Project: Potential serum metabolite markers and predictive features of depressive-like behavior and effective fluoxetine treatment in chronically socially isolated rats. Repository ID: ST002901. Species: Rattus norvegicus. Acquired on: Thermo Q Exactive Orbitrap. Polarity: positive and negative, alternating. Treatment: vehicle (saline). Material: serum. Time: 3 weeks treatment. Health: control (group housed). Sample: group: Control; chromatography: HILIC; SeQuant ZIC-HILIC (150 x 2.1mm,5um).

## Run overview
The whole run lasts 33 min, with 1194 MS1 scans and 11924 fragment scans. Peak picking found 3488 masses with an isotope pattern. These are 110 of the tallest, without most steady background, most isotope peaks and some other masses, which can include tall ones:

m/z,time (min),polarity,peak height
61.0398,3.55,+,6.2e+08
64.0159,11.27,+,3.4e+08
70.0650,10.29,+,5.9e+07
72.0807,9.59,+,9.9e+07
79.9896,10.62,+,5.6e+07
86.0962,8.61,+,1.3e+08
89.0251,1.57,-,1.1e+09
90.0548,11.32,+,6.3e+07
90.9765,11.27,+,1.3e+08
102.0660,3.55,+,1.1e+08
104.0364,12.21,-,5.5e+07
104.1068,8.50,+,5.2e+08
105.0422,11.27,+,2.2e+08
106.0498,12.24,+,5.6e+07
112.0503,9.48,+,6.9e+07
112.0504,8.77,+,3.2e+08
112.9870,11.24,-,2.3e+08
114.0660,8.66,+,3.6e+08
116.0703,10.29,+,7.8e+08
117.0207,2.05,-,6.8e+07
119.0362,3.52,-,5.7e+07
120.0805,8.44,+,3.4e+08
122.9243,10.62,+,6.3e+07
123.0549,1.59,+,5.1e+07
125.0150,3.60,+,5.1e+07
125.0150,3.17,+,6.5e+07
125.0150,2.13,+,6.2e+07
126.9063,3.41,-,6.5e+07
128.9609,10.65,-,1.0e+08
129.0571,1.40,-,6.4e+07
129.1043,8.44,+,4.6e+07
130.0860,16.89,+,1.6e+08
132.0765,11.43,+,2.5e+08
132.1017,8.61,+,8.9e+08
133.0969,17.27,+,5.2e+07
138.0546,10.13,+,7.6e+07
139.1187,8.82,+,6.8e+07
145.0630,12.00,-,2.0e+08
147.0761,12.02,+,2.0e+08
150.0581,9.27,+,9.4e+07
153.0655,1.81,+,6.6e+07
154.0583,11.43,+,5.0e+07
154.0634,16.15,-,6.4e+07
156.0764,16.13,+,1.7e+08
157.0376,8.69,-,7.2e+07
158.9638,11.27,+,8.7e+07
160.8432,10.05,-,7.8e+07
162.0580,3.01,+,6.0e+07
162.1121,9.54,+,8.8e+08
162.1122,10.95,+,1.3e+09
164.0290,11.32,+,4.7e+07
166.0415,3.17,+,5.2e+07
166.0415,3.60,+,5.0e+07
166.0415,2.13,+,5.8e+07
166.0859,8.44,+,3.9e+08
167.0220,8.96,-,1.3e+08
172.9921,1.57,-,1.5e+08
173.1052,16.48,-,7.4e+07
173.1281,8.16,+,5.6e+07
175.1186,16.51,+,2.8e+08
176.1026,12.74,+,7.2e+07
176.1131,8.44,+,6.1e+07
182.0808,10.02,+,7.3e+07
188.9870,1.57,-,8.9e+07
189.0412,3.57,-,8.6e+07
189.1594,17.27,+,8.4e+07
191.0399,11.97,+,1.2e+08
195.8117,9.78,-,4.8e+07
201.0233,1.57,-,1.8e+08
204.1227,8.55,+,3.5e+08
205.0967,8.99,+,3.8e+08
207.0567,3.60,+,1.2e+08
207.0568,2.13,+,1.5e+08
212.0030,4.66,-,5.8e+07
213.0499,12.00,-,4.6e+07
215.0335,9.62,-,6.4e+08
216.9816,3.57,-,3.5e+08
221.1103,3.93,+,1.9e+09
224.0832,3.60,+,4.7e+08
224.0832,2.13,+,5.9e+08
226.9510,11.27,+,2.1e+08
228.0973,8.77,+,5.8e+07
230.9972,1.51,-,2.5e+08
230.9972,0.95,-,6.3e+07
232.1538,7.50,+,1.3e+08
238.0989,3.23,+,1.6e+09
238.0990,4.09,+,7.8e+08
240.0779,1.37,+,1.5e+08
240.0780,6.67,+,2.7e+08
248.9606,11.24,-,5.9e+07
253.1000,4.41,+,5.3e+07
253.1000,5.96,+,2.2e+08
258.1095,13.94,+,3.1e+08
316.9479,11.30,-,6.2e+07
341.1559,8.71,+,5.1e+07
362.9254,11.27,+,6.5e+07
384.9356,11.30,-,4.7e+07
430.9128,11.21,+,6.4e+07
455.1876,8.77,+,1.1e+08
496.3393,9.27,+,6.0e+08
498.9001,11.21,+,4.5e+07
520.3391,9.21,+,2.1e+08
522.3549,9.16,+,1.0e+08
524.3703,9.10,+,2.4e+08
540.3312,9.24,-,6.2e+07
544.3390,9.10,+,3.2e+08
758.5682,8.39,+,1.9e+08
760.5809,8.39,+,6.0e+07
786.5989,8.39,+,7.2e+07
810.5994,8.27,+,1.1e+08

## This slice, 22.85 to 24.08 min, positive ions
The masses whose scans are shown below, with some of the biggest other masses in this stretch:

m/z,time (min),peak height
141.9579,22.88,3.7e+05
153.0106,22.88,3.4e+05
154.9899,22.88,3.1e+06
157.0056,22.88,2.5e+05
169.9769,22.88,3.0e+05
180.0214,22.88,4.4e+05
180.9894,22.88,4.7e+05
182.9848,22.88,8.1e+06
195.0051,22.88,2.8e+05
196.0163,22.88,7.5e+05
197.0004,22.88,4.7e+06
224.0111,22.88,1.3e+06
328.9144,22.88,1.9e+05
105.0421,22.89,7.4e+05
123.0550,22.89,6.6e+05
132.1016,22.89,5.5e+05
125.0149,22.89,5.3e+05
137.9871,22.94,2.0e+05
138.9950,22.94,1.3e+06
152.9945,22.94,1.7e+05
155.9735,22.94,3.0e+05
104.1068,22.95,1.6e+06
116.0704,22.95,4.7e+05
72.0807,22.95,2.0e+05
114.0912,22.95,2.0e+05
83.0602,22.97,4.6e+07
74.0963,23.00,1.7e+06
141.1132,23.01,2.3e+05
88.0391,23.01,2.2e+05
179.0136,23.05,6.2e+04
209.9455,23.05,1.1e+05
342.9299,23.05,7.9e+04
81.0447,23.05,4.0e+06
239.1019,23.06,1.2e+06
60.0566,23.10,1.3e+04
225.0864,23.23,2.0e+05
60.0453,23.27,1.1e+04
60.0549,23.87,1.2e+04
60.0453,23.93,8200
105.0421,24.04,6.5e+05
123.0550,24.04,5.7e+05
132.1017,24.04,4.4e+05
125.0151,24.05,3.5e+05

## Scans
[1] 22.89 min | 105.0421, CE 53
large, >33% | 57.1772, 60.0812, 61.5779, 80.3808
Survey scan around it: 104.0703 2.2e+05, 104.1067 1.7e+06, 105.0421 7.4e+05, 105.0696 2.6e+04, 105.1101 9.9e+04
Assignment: The ion is C4H6N2Na+. This ion alone may not settle the call.

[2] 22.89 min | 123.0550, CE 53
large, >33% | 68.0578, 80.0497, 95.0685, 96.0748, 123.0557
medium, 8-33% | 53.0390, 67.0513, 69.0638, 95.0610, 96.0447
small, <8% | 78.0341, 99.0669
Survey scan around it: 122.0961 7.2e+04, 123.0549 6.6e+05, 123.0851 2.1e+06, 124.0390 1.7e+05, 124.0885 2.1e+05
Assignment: The ion is C6H7N2O+. The spectrum may be mixed.

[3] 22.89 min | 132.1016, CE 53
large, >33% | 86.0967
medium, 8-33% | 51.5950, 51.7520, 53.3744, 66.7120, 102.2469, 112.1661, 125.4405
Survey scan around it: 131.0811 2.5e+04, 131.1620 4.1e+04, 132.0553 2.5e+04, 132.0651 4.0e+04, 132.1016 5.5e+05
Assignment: C6H14NO2+; most likely C6H13NO2 as [M+H]+. No structure assigned. A better scan would help confirm this.
Peak assignments: 86.0967 C5H12N+ (CH2O2 lost)
Chance of each structure for C6H13NO2 [M+H]+: Isoleucine, CCC(C)C(N)C(=O)O: 0.48 | Leucine, CC(C)CC(N)C(=O)O: 0.08 | Norleucine, CCCCC(N)C(=O)O: 0.03 | something else: 0.41

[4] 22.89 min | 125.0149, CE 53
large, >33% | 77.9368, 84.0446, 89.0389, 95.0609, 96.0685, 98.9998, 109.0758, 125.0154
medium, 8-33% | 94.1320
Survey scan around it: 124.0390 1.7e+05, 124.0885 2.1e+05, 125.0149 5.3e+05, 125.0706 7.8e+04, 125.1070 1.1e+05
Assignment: The ion is C7H6Cl+. A better scan would help confirm this.

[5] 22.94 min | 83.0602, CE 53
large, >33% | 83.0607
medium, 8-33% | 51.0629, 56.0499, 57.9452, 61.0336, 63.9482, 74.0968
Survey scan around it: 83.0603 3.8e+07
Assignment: Ion formula probably C4H7N2+.

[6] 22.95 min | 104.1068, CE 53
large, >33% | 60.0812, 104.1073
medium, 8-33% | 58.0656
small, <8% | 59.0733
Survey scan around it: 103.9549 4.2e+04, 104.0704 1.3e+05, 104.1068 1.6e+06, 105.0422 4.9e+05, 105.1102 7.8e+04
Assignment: [M]+ of C5H14NO; best candidate, uncertain: Choline, C[N+](C)(C)CCO. Class: Organonitrogen compounds.
Peak assignments: 104.1073 C5H14NO+ precursor | 60.0812 C3H10N+ (C2H4O lost) | 58.0656 C3H8N+ (C2H6O lost)
Chance of each structure for C5H14NO [M]+: Choline, C[N+](C)(C)CCO: 0.67 | something else: 0.33

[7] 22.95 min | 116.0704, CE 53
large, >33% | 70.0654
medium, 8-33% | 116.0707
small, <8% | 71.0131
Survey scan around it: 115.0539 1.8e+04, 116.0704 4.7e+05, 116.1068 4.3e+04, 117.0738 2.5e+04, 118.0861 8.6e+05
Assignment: [M+H]+ of C5H9NO2; best candidate, uncertain: Proline, O=C(O)C1CCCN1.
Peak assignments: 116.0707 C5H10NO2+ precursor | 71.0131 C3H3O2+ (C2H7N lost) | 70.0654 C4H8N+ (CH2O2 lost)
Chance of each structure for C5H9NO2 [M+H]+: Proline, O=C(O)C1CCCN1: 0.59 | something else: 0.41

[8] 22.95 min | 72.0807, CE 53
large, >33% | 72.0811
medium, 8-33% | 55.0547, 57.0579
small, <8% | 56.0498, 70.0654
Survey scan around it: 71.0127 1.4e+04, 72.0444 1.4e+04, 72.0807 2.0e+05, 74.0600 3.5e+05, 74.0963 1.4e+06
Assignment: The ion is C4H10N+.
Peak assignments: 72.0811 C4H10N+ precursor | 56.0498 C3H6N+ (CH4 lost) | 55.0547 C4H7+ (NH3 lost)

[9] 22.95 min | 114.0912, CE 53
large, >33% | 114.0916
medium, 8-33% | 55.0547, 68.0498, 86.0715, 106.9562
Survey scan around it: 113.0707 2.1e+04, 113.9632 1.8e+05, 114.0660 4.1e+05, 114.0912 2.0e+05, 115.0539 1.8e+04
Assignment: The ion is C6H12NO+.
Peak assignments: 114.0916 C6H12NO+ precursor | 68.0498 C4H6N+ (C2H6O lost) | 55.0547 C4H7+ (C2H5NO lost)

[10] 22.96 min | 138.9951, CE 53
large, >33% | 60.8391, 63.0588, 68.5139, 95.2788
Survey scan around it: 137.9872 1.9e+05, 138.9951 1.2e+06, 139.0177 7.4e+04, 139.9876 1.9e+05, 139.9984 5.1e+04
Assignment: Likely iron adduct ion: FeC4H7N2+. A better scan would help confirm this.

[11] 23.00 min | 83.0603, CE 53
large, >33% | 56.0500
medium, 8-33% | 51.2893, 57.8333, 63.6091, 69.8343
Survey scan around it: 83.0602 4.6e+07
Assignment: C4H7N2+; most likely C4H6N2 as [M+H]+. No structure assigned. A better scan would help confirm this.
Peak assignments: 56.0500 C3H6N+ (HCN lost)
Chance of each structure for C4H6N2 [M+H]+: Fomepizole, Cc1cn[nH]c1: 0.37 | 1-Methylimidazole, Cn1ccnc1: 0.10 | 4-methylimidazole, Cc1cnc[nH]1: 0.04 | something else: 0.49

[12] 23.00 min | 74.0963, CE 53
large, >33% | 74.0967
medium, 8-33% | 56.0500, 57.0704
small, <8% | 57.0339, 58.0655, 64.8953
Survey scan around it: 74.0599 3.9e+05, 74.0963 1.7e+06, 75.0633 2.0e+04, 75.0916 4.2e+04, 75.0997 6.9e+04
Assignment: C4H12N+; most likely C4H11N as [M+H]+. No structure assigned.

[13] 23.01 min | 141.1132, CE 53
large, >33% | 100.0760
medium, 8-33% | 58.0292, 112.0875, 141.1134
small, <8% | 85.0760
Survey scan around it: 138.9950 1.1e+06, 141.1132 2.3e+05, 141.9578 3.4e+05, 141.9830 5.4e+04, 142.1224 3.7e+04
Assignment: Ion formula probably C6H13N4+. Much of the strong signal is not assigned to this ion.

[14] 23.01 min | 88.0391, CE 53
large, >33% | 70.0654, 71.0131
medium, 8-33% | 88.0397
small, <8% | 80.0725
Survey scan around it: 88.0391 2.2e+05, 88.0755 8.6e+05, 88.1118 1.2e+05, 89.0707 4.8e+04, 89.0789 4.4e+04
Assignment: The ion is C3H6NO2+. The spectrum may be mixed.

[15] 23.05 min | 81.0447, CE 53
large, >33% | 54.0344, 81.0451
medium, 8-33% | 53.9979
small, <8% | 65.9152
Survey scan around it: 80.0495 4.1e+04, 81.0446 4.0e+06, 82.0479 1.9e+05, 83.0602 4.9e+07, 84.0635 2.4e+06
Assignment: C4H5N2+; most likely C4H4N2 as [M+H]+. No structure assigned.
Peak assignments: 81.0451 C4H5N2+ precursor | 54.0344 C3H4N+ (HCN lost)
Chance of each structure for C4H4N2 [M+H]+: Pyrimidine, c1cncnc1: 0.29 | Pyridazine, c1ccnnc1: 0.07 | Pyrazine, c1cnccn1: 0.07 | something else: 0.57

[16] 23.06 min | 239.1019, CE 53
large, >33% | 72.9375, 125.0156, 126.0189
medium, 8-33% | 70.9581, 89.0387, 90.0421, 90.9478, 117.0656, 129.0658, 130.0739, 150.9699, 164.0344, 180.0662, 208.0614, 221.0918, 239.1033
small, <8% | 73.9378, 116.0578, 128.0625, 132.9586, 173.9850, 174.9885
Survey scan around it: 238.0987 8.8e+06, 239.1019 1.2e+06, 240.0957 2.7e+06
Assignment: The ion is C13H17ClNO+. What was isolated is the M+1 isotope of that ion.

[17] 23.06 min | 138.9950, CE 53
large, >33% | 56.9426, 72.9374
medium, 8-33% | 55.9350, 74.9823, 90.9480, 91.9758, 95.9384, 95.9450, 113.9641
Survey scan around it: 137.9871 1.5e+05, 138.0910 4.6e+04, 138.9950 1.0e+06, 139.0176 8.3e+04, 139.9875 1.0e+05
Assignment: Likely iron adduct ion: FeC4H7N2+.

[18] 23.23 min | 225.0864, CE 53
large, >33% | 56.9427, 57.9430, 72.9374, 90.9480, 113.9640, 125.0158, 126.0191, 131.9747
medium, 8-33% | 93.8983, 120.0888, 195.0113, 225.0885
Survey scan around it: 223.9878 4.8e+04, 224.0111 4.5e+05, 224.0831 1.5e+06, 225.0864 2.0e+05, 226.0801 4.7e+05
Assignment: The ion is C12H15ClNO+. What was isolated is the M+1 isotope of that ion.

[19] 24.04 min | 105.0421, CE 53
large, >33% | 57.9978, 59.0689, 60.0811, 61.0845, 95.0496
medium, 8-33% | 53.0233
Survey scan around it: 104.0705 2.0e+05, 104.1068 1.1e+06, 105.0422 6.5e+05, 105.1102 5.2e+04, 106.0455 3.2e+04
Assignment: The ion is C4H6N2Na+. This ion alone may not settle the call. Much of the strong signal is not assigned to this ion.

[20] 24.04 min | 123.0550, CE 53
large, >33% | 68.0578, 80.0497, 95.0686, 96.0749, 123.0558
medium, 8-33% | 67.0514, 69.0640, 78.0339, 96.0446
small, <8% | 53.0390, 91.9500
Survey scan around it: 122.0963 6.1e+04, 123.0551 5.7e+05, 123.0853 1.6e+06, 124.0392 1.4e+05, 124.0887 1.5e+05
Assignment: The ion is C6H7N2O+. The spectrum may be mixed.

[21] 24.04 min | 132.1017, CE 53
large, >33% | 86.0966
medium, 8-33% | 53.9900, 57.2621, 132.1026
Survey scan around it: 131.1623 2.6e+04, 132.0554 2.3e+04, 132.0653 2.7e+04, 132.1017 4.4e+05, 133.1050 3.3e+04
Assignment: C6H14NO2+; most likely C6H13NO2 as [M+H]+. No structure assigned. A better scan would help confirm this.
Peak assignments: 132.1026 C6H14NO2+ precursor | 86.0966 C5H12N+ (CH2O2 lost)
Chance of each structure for C6H13NO2 [M+H]+: Isoleucine, CCC(C)C(N)C(=O)O: 0.48 | Leucine, CC(C)CC(N)C(=O)O: 0.08 | Norleucine, CCCCC(N)C(=O)O: 0.03 | something else: 0.41

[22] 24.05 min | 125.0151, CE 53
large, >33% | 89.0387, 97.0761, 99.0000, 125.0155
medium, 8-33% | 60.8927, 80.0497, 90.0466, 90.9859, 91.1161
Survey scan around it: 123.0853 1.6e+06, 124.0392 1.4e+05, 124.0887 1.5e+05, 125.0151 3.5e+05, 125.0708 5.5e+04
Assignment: Ion formula probably C7H6Cl+.

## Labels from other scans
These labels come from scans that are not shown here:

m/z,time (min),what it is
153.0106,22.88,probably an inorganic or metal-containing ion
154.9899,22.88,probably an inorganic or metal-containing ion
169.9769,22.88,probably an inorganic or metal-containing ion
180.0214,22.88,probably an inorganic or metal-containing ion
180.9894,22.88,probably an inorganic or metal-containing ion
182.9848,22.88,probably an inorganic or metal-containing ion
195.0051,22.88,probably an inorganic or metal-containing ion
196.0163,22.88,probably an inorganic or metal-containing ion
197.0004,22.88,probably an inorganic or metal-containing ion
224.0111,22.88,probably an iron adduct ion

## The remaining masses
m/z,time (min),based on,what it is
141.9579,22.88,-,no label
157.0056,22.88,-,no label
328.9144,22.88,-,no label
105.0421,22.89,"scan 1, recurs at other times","probably C4H6N2Na+ (perhaps background, or a peak's tail)"
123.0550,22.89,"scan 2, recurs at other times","probably C6H7N2O+ (the spectrum may be mixed) (perhaps background, or a peak's tail)"
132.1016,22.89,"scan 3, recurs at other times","probably C6H13NO2 [M+H]+ (perhaps background, or a peak's tail)"
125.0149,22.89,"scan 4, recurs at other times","probably C7H6Cl+ (perhaps background, or a peak's tail)"
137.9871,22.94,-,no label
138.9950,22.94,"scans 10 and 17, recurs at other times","probably an iron adduct ion (perhaps background, or a peak's tail)"
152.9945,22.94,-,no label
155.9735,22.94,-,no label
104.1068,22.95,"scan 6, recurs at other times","tentatively Choline, C5H14NO [M]+ (perhaps background, or a peak's tail)"
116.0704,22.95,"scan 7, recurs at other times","tentatively Proline, C5H9NO2 [M+H]+ (perhaps background, or a peak's tail)"
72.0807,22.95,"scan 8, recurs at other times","C4H10N+ (perhaps background, or a peak's tail)"
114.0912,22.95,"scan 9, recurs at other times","C6H12NO+ (perhaps background, or a peak's tail)"
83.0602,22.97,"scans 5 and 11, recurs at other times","probably C4H6N2 [M+H]+ (perhaps background, or a peak's tail)"
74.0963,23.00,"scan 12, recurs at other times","probably C4H11N [M+H]+ (perhaps background, or a peak's tail)"
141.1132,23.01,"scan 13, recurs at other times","tentatively C6H13N4+ (the spectrum may be mixed) (perhaps background, or a peak's tail)"
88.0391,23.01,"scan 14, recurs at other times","probably C3H6NO2+ (the spectrum may be mixed) (perhaps background, or a peak's tail)"
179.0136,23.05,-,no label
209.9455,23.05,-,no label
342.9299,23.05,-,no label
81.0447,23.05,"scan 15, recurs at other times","probably C4H4N2 [M+H]+ (perhaps background, or a peak's tail)"
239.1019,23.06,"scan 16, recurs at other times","perhaps an isotope peak of C13H17ClNO+ (perhaps background, or a peak's tail)"
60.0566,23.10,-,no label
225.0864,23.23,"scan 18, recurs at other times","perhaps an isotope peak of C12H15ClNO+ (perhaps background, or a peak's tail)"
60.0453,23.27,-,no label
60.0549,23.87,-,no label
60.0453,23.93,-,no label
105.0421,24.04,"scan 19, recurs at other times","probably C4H6N2Na+ (the spectrum may be mixed) (perhaps background, or a peak's tail)"
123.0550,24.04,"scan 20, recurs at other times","probably C6H7N2O+ (the spectrum may be mixed) (perhaps background, or a peak's tail)"
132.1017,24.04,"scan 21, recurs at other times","probably C6H13NO2 [M+H]+ (perhaps background, or a peak's tail)"
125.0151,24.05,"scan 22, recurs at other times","tentatively C7H6Cl+ (perhaps background, or a peak's tail)"